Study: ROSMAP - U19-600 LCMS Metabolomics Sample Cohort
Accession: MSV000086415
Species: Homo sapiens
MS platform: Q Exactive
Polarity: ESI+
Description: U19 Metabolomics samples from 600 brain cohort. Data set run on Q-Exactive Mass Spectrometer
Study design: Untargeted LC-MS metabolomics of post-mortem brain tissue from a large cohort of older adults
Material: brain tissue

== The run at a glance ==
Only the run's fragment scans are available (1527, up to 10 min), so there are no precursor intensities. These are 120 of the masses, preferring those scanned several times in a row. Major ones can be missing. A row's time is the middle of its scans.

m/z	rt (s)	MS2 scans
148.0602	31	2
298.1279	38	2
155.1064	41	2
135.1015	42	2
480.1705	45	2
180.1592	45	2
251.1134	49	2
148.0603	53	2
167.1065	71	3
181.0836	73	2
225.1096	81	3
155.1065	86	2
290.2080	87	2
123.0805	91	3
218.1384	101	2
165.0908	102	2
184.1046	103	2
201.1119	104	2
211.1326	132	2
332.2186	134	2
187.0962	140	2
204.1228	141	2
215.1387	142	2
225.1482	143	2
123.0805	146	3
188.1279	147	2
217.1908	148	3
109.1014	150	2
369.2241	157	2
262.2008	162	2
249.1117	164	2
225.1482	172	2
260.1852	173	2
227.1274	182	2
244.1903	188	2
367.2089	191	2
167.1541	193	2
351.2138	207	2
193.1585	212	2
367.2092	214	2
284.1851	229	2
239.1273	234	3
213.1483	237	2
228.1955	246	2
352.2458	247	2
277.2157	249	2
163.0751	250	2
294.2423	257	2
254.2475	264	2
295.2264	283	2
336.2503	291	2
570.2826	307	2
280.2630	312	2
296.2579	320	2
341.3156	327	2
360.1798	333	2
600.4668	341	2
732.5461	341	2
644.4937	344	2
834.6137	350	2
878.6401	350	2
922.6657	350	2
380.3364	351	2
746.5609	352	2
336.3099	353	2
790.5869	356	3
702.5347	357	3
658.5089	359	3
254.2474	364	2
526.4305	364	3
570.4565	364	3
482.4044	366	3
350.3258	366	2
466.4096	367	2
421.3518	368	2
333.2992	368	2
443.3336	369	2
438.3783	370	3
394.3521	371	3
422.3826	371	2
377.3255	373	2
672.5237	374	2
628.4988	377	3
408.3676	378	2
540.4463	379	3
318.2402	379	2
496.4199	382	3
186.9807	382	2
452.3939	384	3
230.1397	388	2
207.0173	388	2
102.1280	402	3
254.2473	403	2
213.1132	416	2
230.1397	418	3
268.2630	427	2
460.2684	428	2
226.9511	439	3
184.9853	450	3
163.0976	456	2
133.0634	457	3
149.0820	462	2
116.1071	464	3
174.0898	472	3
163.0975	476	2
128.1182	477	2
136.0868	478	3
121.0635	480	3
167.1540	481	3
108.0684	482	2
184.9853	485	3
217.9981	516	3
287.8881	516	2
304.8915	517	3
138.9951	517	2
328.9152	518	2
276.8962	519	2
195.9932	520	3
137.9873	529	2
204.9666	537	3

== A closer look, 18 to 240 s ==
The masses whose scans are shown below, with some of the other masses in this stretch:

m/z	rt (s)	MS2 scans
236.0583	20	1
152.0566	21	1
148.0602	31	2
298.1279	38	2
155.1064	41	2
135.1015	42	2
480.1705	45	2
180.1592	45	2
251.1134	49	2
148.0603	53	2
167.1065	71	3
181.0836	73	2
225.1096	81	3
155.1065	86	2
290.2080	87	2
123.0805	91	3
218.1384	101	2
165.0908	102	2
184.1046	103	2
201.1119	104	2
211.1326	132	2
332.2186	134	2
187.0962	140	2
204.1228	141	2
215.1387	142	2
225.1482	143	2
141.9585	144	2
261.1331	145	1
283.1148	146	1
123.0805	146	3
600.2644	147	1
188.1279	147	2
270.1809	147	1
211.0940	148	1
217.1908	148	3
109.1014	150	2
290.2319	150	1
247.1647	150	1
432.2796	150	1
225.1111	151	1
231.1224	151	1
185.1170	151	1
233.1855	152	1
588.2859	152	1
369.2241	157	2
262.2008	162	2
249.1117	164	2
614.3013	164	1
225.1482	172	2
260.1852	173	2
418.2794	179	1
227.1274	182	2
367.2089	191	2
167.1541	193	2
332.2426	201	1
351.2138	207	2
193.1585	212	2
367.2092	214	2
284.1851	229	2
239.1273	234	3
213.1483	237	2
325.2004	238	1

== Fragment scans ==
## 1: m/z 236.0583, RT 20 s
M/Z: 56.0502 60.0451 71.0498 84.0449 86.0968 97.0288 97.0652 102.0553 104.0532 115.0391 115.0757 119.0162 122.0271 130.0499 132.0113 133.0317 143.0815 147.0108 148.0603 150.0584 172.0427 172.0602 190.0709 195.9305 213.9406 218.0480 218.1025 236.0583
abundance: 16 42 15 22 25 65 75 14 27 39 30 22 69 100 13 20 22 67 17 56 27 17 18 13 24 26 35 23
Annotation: C8H14NO5S+; most likely C8H13NO5S as [M+H]+. No structure assigned. Estimated probability 0.98.
Peak assignments: 56.0502 C3H6N+ | 60.0451 C2H6NO+ | 71.0498 C4H7O+ | 84.0449 C4H6NO+ | 86.0968 C5H12N+ | 97.0288 C5H5O2+ | 97.0652 C6H9O+ | 102.0553 C4H8NO2+ | 104.0532 C4H10NS+ | 115.0391 C5H7O3+ | 115.0757 C6H11O2+ | 119.0162 C4H7O2S+ | 122.0271 C3H8NO2S+ | 130.0499 C5H8NO3+ | 132.0113 C4H6NO2S+ | 133.0317 C5H9O2S+ | 147.0108 C5H7O3S+ loss of C3H7NO2 | 148.0603 C5H10NO4+ loss of C3H4OS | 150.0584 C5H12NO2S+ loss of C3H2O3 | 172.0427 C7H10NO2S+ loss of CH2O2 + H2O | 172.0602 C7H10NO4+ loss of CH4OS | 190.0709 C7H12NO5+ loss of CH2S | 218.0480 C8H12NO4S+ loss of H2O | 236.0583 C8H14NO5S+ precursor

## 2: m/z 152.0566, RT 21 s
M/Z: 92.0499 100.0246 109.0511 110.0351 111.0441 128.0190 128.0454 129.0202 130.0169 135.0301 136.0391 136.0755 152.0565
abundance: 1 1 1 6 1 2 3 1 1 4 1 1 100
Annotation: The ion is C5H6N5O+. Estimated probability 1.00. Class: Imidazopyrimidines.
Peak assignments: 109.0511 C4H5N4+ loss of HNCO | 110.0351 C4H4N3O+ loss of CH2N2 | 135.0301 C5H3N4O+ loss of NH3 | 136.0391 C5H4N4O+• | 152.0565 C5H6N5O+ precursor

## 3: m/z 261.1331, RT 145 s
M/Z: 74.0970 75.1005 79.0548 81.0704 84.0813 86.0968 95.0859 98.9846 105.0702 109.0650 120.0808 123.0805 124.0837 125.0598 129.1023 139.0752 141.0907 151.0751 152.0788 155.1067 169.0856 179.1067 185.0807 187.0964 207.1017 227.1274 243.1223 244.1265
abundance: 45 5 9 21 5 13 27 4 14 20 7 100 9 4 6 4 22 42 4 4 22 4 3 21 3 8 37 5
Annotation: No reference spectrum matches. No formula scored well. Mass differences fit H2O to 243.1223, C6H12O6 to 81.0704. Small ions: 141.0907 C8H13O2+, 129.1023 C6H13N2O+, 123.0805 C8H11O+, 120.0808 C8H10N+, 109.0650 C7H9O+, 95.0859 C7H11+, 86.0968 C5H12N+, 84.0813 C5H10N+, 81.0704 C6H9+, 79.0548 C6H7+, 74.0970 C4H12N+.

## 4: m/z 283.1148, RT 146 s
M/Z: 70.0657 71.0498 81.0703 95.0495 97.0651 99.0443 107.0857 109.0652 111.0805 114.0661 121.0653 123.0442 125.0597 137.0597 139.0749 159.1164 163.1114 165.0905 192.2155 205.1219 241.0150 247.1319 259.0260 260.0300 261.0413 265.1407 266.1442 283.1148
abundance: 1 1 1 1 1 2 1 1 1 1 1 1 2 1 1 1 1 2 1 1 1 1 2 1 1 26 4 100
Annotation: Best ion formula, uncertain: C12H20NaO6+. This ion alone may not settle the call.

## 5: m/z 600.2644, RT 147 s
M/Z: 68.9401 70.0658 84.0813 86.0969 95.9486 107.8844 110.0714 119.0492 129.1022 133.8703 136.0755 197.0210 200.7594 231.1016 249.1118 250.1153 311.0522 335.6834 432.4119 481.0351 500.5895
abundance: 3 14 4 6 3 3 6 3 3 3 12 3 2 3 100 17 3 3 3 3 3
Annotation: Best ion formula, uncertain: C28H42NO13+. This spectrum alone may not be enough to confirm it. Estimated probability 0.58.
Peak assignments: 249.1118 C14H17O4+

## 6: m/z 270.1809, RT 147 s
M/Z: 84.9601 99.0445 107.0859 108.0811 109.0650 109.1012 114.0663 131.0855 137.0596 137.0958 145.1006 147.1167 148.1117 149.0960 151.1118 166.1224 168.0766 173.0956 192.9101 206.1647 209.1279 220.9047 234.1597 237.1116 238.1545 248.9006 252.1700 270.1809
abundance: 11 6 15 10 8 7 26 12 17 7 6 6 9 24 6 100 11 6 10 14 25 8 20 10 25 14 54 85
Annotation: C13H24N3O3+; most likely C13H23N3O3 as [M+H]+. No structure assigned. This scan alone may not settle the call. Estimated probability 0.89.
Peak assignments: 99.0445 C5H7O2+ | 107.0859 C8H11+ | 108.0811 C7H10N+ | 109.0650 C7H9O+ | 109.1012 C8H13+ | 114.0663 C4H8N3O+ | 131.0855 C10H11+ | 137.0596 C8H9O2+ | 137.0958 C9H13O+ | 145.1006 C11H13+ | 147.1167 C11H15+ | 148.1117 C10H14N+ | 149.0960 C10H13O+ | 151.1118 C10H15O+ | 166.1224 C10H16NO+ | 168.0766 C7H10N3O2+ | 173.0956 C12H13O+ | 206.1647 C12H20N3+ loss of CH2O2 + H2O | 209.1279 C11H17N2O2+ loss of C2H7NO | 234.1597 C13H20N3O+ loss of 2 H2O | 238.1545 C12H20N3O2+ loss of CH4O | 270.1809 C13H24N3O3+ precursor

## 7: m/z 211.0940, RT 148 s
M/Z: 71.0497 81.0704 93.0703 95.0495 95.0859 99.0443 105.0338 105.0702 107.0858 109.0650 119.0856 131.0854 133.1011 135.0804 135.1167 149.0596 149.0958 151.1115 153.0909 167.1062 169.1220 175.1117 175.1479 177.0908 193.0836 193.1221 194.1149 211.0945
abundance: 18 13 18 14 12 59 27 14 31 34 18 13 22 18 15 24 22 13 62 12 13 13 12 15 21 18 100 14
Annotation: C9H16NaO4+; most likely C9H16O4 as [M+Na]+. No structure assigned. Estimated probability 0.74.
Chance of each structure for C9H16O4 [M+Na]+: Azelaic acid, O=C(O)CCCCCCCC(=O)O, p=8% | 1,5-dimethyl-8-oxabicyclo[3.2.1]octane-3,6,7-triol, CC12CC(O)CC(C)(O1)C(O)C2O, p=5% | something else, p=87%
Peak assignments: 71.0497 C4H7O+ | 81.0704 C6H9+ | 93.0703 C7H9+ | 95.0495 C6H7O+ | 95.0859 C7H11+ | 99.0443 C5H7O2+ | 105.0338 C7H5O+ | 105.0702 C8H9+ | 107.0858 C8H11+ | 109.0650 C7H9O+ | 119.0856 C9H11+ | 135.0804 C9H11O+ | 153.0909 C9H13O2+ | 193.0836 C9H14NaO3+ loss of H2O | 211.0945 C9H16NaO4+ precursor

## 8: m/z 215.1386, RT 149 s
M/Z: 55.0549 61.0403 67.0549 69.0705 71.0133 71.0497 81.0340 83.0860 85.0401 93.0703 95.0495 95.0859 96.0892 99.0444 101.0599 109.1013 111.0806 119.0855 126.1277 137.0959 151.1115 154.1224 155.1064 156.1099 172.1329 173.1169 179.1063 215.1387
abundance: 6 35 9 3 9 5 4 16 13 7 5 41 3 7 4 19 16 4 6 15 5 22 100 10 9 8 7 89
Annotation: Tentatively Dethiobiotin, CC1NC(=O)NC1CCCCCC(=O)O (C10H18N2O3, [M+H]+). Estimated probability 0.58.
Chance of each structure for C10H18N2O3 [M+H]+: Dethiobiotin, CC1NC(=O)NC1CCCCCC(=O)O, p=58% | something else, p=42%
Peak assignments: 55.0549 C4H7+ | 67.0549 C5H7+ | 71.0133 C3H3O2+ | 71.0497 C4H7O+ | 81.0340 C5H5O+ | 83.0860 C6H11+ | 85.0401 C3H5N2O+ | 93.0703 C7H9+ | 95.0495 C6H7O+ | 95.0859 C7H11+ | 99.0444 C5H7O2+ | 101.0599 C5H9O2+ | 109.1013 C8H13+ | 111.0806 C7H11O+ | 119.0855 C9H11+ | 126.1277 C8H16N+ loss of C2H3NO3 | 137.0959 C9H13O+ loss of CH6N2O2 | 154.1224 C9H16NO+ loss of CH3NO2 | 155.1064 C9H15O2+ loss of CH4N2O | 172.1329 C9H18NO2+ loss of HNCO | 173.1169 C9H17O3+ loss of CH2N2 | 215.1387 C10H19N2O3+ precursor

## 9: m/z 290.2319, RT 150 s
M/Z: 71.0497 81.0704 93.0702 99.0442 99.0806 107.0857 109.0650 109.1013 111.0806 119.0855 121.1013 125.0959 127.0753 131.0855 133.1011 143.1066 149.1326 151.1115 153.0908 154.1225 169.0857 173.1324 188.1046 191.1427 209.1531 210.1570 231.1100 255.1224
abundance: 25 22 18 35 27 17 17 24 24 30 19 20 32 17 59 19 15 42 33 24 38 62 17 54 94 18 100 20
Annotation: Best ion formula, uncertain: C15H32NO4+. Estimated probability 0.74.
Peak assignments: 71.0497 C4H7O+ | 81.0704 C6H9+ | 93.0702 C7H9+ | 99.0442 C5H7O2+ | 99.0806 C6H11O+ | 107.0857 C8H11+ | 109.0650 C7H9O+ | 109.1013 C8H13+ | 111.0806 C7H11O+ | 119.0855 C9H11+ | 121.1013 C9H13+ | 125.0959 C8H13O+ | 127.0753 C7H11O2+ | 131.0855 C10H11+ | 133.1011 C10H13+ | 143.1066 C8H15O2+ | 149.1326 C11H17+ | 151.1115 C10H15O+ | 153.0908 C9H13O2+ | 154.1225 C9H16NO+ | 173.1324 C13H17+ | 191.1427 C13H19O+ | 209.1531 C13H21O2+

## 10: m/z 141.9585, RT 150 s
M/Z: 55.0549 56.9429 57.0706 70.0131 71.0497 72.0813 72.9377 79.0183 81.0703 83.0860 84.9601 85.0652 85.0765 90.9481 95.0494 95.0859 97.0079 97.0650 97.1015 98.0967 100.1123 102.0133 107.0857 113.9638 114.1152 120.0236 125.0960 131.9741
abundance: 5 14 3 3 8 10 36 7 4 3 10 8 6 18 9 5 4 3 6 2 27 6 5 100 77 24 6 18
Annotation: Likely inorganic or metal-containing ion. Estimated probability 0.80.

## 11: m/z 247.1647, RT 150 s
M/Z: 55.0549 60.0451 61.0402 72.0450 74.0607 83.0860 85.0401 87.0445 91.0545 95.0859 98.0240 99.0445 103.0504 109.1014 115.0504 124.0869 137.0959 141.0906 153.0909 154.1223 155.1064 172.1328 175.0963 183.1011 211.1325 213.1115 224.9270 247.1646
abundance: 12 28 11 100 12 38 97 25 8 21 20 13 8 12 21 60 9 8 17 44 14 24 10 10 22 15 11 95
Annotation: Best ion formula, uncertain: C11H23N2O4+. This scan alone may not settle the call. Estimated probability 0.86.
Peak assignments: 55.0549 C4H7+ | 60.0451 C2H6NO+ | 72.0450 C3H6NO+ | 74.0607 C3H8NO+ | 83.0860 C6H11+ | 85.0401 C3H5N2O+ | 91.0545 C7H7+ | 95.0859 C7H11+ | 98.0240 C4H4NO2+ | 99.0445 C5H7O2+ | 103.0504 C3H7N2O2+ | 109.1014 C8H13+ | 115.0504 C4H7N2O2+ | 137.0959 C9H13O+ | 141.0906 C8H13O2+ | 153.0909 C9H13O2+ | 154.1223 C9H16NO+ loss of C2H7NO3 | 155.1064 C9H15O2+ loss of C2H8N2O2 | 172.1328 C9H18NO2+ loss of C2H5NO2 | 175.0963 C8H15O4+ loss of C3H8N2 | 183.1011 C10H15O3+ | 247.1646 C11H23N2O4+ precursor

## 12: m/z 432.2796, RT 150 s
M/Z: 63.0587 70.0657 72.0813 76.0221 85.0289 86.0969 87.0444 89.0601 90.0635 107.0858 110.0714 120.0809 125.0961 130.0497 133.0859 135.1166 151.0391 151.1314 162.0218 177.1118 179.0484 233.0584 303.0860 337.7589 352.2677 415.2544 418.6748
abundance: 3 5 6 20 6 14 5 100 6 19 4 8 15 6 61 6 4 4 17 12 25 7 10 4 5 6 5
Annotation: Tentatively Nonaethylene glycol, OCCOCCOCCOCCOCCOCCOCCOCCOCCO (C18H38O10, [M+NH4]+). Estimated probability 0.67.
Chance of each structure for C18H38O10 [M+NH4]+: Nonaethylene glycol, OCCOCCOCCOCCOCCOCCOCCOCCOCCO, p=67% | something else, p=33%
Peak assignments: 85.0289 C4H5O2+ | 87.0444 C4H7O2+ | 89.0601 C4H9O2+ | 107.0858 C8H11+ | 125.0961 C8H13O+ | 133.0859 C6H13O3+ | 135.1166 C10H15+ | 151.0391 C8H7O3+ | 177.1118 C8H17O4+ | 415.2544 C18H39O10+ loss of NH3

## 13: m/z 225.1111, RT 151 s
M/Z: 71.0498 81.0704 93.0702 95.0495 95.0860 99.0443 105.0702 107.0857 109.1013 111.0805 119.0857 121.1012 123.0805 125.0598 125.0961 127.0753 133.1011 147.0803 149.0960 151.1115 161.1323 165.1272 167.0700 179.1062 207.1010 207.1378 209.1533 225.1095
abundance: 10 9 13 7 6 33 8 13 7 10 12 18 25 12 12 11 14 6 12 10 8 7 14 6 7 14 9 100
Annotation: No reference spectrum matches. No formula scored well. Mass differences fit H2O to 207.1010, CH2O2 to 179.1062, C2H2O3 to 151.1115, C5H8O4 to 93.0702. Small ions: 165.1272 C11H17O+, 151.1115 C10H15O+, 149.0960 C10H13O+, 147.0803 C10H11O+, 133.1011 C10H13+, 127.0753 C7H11O2+, 125.0961 C8H13O+, 125.0598 C7H9O2+, 123.0805 C8H11O+, 121.1012 C9H13+, 119.0857 C9H11+, 111.0805 C7H11O+, 109.1013 C8H13+, 107.0857 C8H11+, 105.0702 C8H9+, 99.0443 C5H7O2+, 95.0860 C7H11+, 95.0495 C6H7O+, 93.0702 C7H9+, 81.0704 C6H9+.

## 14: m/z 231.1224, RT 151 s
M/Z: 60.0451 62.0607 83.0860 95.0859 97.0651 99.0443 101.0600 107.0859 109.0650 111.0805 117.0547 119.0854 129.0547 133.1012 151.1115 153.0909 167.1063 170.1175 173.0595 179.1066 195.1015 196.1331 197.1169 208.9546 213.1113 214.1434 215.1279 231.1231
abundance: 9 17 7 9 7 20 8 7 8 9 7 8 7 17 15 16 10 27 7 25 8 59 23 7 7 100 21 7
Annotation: The ion is C11H19O5+. This scan alone may not settle the call. Some main peaks are unassigned, so the spectrum may be mixed.

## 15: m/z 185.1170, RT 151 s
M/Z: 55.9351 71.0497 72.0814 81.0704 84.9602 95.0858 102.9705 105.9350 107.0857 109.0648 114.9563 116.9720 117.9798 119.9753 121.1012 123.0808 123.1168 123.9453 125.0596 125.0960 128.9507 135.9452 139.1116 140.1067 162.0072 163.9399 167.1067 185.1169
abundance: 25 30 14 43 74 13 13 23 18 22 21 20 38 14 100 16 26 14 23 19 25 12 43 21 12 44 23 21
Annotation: C10H17O3+; most likely C10H16O3 as [M+H]+. No structure assigned. Some main peaks are unassigned, so the spectrum may be mixed.

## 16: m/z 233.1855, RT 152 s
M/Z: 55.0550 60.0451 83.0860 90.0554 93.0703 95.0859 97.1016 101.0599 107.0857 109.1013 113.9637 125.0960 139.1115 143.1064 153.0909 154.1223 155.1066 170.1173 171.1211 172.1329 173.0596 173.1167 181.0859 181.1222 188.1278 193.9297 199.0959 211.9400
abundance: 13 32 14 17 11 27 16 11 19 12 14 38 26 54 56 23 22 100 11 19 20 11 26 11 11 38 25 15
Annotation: Best ion formula, uncertain: C11H25N2O3+. Estimated probability 0.70.
Peak assignments: 55.0550 C4H7+ | 60.0451 C2H6NO+ | 83.0860 C6H11+ | 90.0554 C3H8NO2+ | 93.0703 C7H9+ | 95.0859 C7H11+ | 97.1016 C7H13+ | 101.0599 C5H9O2+ | 107.0857 C8H11+ | 109.1013 C8H13+ | 125.0960 C8H13O+ | 139.1115 C9H15O+ | 143.1064 C8H15O2+ loss of C3H10N2O | 154.1223 C9H16NO+ | 155.1066 C9H15O2+ | 170.1173 C9H16NO2+ | 172.1329 C9H18NO2+ loss of C2H7NO | 173.1167 C9H17O3+ loss of C2H8N2 | 188.1278 C9H18NO3+ loss of C2H7N

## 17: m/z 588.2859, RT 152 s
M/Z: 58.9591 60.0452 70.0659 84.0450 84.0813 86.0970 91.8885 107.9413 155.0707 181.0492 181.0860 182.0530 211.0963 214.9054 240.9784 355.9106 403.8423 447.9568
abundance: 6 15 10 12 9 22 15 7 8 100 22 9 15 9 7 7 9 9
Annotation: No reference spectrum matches. No formula scored well. Small ions: 155.0707 C8H11O3+, 86.0970 C5H12N+, 84.0813 C5H10N+. Often a marker: 86.0970 (leucine or isoleucine immonium); isomers are possible.

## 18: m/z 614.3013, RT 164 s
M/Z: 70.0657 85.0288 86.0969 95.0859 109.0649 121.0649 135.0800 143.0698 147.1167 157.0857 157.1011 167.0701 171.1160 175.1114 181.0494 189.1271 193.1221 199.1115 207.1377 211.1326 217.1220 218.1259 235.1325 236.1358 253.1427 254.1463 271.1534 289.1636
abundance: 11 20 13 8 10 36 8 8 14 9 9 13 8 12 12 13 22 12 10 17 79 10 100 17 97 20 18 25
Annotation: C26H48NO15+; most likely C26H44O15 as [M+NH4]+. No structure assigned. Estimated probability 0.97.
Peak assignments: 85.0288 C4H5O2+ | 95.0859 C7H11+ | 109.0649 C7H9O+ | 121.0649 C8H9O+ | 135.0800 C9H11O+ | 143.0698 C7H11O3+ | 147.1167 C11H15+ | 157.0857 C8H13O3+ | 157.1011 C12H13+ | 167.0701 C9H11O3+ | 175.1114 C12H15O+ | 181.0494 C9H9O4+ | 189.1271 C13H17O+ | 193.1221 C12H17O2+ | 199.1115 C14H15O+ | 207.1377 C13H19O2+ | 211.1326 C12H19O3+ | 217.1220 C14H17O2+ | 235.1325 C14H19O3+ | 271.1534 C14H23O5+

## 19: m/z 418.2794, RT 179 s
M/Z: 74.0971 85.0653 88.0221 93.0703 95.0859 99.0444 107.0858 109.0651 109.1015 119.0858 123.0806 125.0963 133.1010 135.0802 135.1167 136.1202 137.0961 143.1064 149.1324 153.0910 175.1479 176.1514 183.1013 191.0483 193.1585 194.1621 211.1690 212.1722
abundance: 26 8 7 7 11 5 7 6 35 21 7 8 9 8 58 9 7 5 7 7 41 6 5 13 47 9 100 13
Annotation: The ion is C21H40NO7+. Estimated probability 0.94.
Peak assignments: 85.0653 C5H9O+ | 93.0703 C7H9+ | 95.0859 C7H11+ | 99.0444 C5H7O2+ | 107.0858 C8H11+ | 109.0651 C7H9O+ | 109.1015 C8H13+ | 119.0858 C9H11+ | 123.0806 C8H11O+ | 125.0963 C8H13O+ | 133.1010 C10H13+ | 135.0802 C9H11O+ | 135.1167 C10H15+ | 137.0961 C9H13O+ | 143.1064 C8H15O2+ | 149.1324 C11H17+ | 153.0910 C9H13O2+ | 175.1479 C13H19+ | 183.1013 C10H15O3+ | 193.1585 C13H21O+ | 211.1690 C13H23O2+

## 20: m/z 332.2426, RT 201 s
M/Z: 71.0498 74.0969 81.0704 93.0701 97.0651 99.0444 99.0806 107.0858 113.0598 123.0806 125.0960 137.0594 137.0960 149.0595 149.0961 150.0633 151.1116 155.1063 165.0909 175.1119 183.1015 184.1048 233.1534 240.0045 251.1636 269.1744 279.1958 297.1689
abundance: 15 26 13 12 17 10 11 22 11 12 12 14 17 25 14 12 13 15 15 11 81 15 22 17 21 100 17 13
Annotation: The ion is C17H34NO5+. Estimated probability 0.93.
Peak assignments: 71.0498 C4H7O+ | 81.0704 C6H9+ | 93.0701 C7H9+ | 97.0651 C6H9O+ | 99.0444 C5H7O2+ | 99.0806 C6H11O+ | 107.0858 C8H11+ | 113.0598 C6H9O2+ | 123.0806 C8H11O+ | 125.0960 C8H13O+ | 137.0594 C8H9O2+ | 137.0960 C9H13O+ | 149.0595 C9H9O2+ | 149.0961 C10H13O+ | 151.1116 C10H15O+ | 155.1063 C9H15O2+ | 165.0909 C10H13O2+ | 175.1119 C12H15O+ | 233.1534 C15H21O2+ | 251.1636 C15H23O3+ | 269.1744 C15H25O4+ | 279.1958 C17H27O3+ loss of 2 H2O + NH3

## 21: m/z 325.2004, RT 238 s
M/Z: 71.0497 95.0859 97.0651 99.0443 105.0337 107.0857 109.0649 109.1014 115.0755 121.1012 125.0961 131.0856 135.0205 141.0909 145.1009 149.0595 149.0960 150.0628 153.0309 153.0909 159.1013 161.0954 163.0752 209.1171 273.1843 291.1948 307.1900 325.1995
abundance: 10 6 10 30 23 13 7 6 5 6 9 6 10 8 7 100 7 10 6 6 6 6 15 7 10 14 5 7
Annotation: C18H29O5+; most likely C18H28O5 as [M+H]+. No structure assigned. Estimated probability 0.93. Class: Benzene and substituted derivatives.
Chance of each structure for C18H28O5 [M+H]+: 2-[2-[2-(2-methylbutoxy)ethoxy]ethoxy]ethyl benzoate, CCC(C)COCCOCCOCCOC(=O)c1ccccc1, p=10% | 2-[2-(2-pentoxyethoxy)ethoxy]ethyl benzoate, CCCCCOCCOCCOCCOC(=O)c1ccccc1, p=4% | something else, p=86%
Peak assignments: 71.0497 C4H7O+ | 95.0859 C7H11+ | 97.0651 C6H9O+ | 99.0443 C5H7O2+ | 105.0337 C7H5O+ | 107.0857 C8H11+ | 109.0649 C7H9O+ | 109.1014 C8H13+ | 115.0755 C6H11O2+ | 121.1012 C9H13+ | 125.0961 C8H13O+ | 131.0856 C10H11+ | 141.0909 C8H13O2+ | 145.1009 C11H13+ | 149.0595 C9H9O2+ | 149.0960 C10H13O+ | 153.0909 C9H13O2+ | 159.1013 C8H15O3+ | 161.0954 C11H13O+ | 163.0752 C10H11O2+ | 209.1171 C12H17O3+ | 307.1900 C18H27O4+ loss of H2O | 325.1995 C18H29O5+ precursor

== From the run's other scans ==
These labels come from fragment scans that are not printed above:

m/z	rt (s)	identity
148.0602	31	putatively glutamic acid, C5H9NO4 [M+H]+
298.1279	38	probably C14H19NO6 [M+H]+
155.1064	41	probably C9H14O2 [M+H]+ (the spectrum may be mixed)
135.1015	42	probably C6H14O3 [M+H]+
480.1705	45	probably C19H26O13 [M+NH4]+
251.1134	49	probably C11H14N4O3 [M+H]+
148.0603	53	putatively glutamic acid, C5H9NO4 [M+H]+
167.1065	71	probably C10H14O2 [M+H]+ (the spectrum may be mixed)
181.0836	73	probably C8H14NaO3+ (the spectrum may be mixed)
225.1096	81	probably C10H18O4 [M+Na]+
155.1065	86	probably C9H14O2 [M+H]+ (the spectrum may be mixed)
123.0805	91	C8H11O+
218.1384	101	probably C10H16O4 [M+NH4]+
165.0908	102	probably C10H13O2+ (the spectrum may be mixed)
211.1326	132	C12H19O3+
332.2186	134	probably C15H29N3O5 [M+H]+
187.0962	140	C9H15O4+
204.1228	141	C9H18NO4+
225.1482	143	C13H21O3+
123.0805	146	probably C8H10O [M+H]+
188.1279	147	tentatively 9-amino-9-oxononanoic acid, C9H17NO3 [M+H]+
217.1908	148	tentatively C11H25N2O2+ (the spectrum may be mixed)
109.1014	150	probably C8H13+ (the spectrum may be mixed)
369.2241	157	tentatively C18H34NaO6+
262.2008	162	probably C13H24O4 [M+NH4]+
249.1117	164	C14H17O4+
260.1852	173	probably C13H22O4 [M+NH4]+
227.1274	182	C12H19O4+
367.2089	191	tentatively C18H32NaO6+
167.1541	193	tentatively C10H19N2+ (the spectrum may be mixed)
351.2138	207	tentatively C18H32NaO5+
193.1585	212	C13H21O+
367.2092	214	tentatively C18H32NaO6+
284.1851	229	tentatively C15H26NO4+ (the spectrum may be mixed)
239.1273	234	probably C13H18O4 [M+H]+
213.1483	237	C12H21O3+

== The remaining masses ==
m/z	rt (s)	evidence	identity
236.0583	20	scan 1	probably C8H13NO5S [M+H]+
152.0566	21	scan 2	C5H6N5O+
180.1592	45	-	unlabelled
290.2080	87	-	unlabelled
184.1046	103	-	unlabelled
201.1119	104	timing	probably [M+H]+ of the molecule that gives 218.1384 (C10H16O4)
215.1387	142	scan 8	tentatively Dethiobiotin, C10H18N2O3 [M+H]+
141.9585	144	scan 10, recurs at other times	probably an inorganic or metal-containing ion (perhaps background, or a peak's tail)
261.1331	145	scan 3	unlabelled
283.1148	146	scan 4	tentatively C12H20NaO6+
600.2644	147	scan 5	tentatively C28H42NO13+
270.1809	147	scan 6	probably C13H23N3O3 [M+H]+
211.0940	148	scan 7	probably C9H16O4 [M+Na]+
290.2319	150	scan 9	tentatively C15H32NO4+
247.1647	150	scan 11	tentatively C11H23N2O4+
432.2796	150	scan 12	tentatively Nonaethylene glycol, C18H38O10 [M+NH4]+, usually a lab contaminant
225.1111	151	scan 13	unlabelled
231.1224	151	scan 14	probably C11H19O5+ (the spectrum may be mixed)
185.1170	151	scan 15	probably C10H16O3 [M+H]+ (the spectrum may be mixed)
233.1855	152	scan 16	tentatively C11H25N2O3+
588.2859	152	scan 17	unlabelled
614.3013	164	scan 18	probably C26H44O15 [M+NH4]+
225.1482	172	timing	probably [M+H-H2O]+ of the molecule that gives 260.1852 (C13H22O4)
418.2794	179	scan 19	C21H40NO7+
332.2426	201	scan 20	C17H34NO5+
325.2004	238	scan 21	probably C18H28O5 [M+H]+

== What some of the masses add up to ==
- At 101 s, 2 masses probably come from one molecule, C10H16O4: 218.1384 [M+NH4]+ and 201.1119 [M+H]+.
- At 173 s, 2 masses probably come from one molecule, C13H22O4: 260.1852 [M+NH4]+ and 225.1482 [M+H-H2O]+.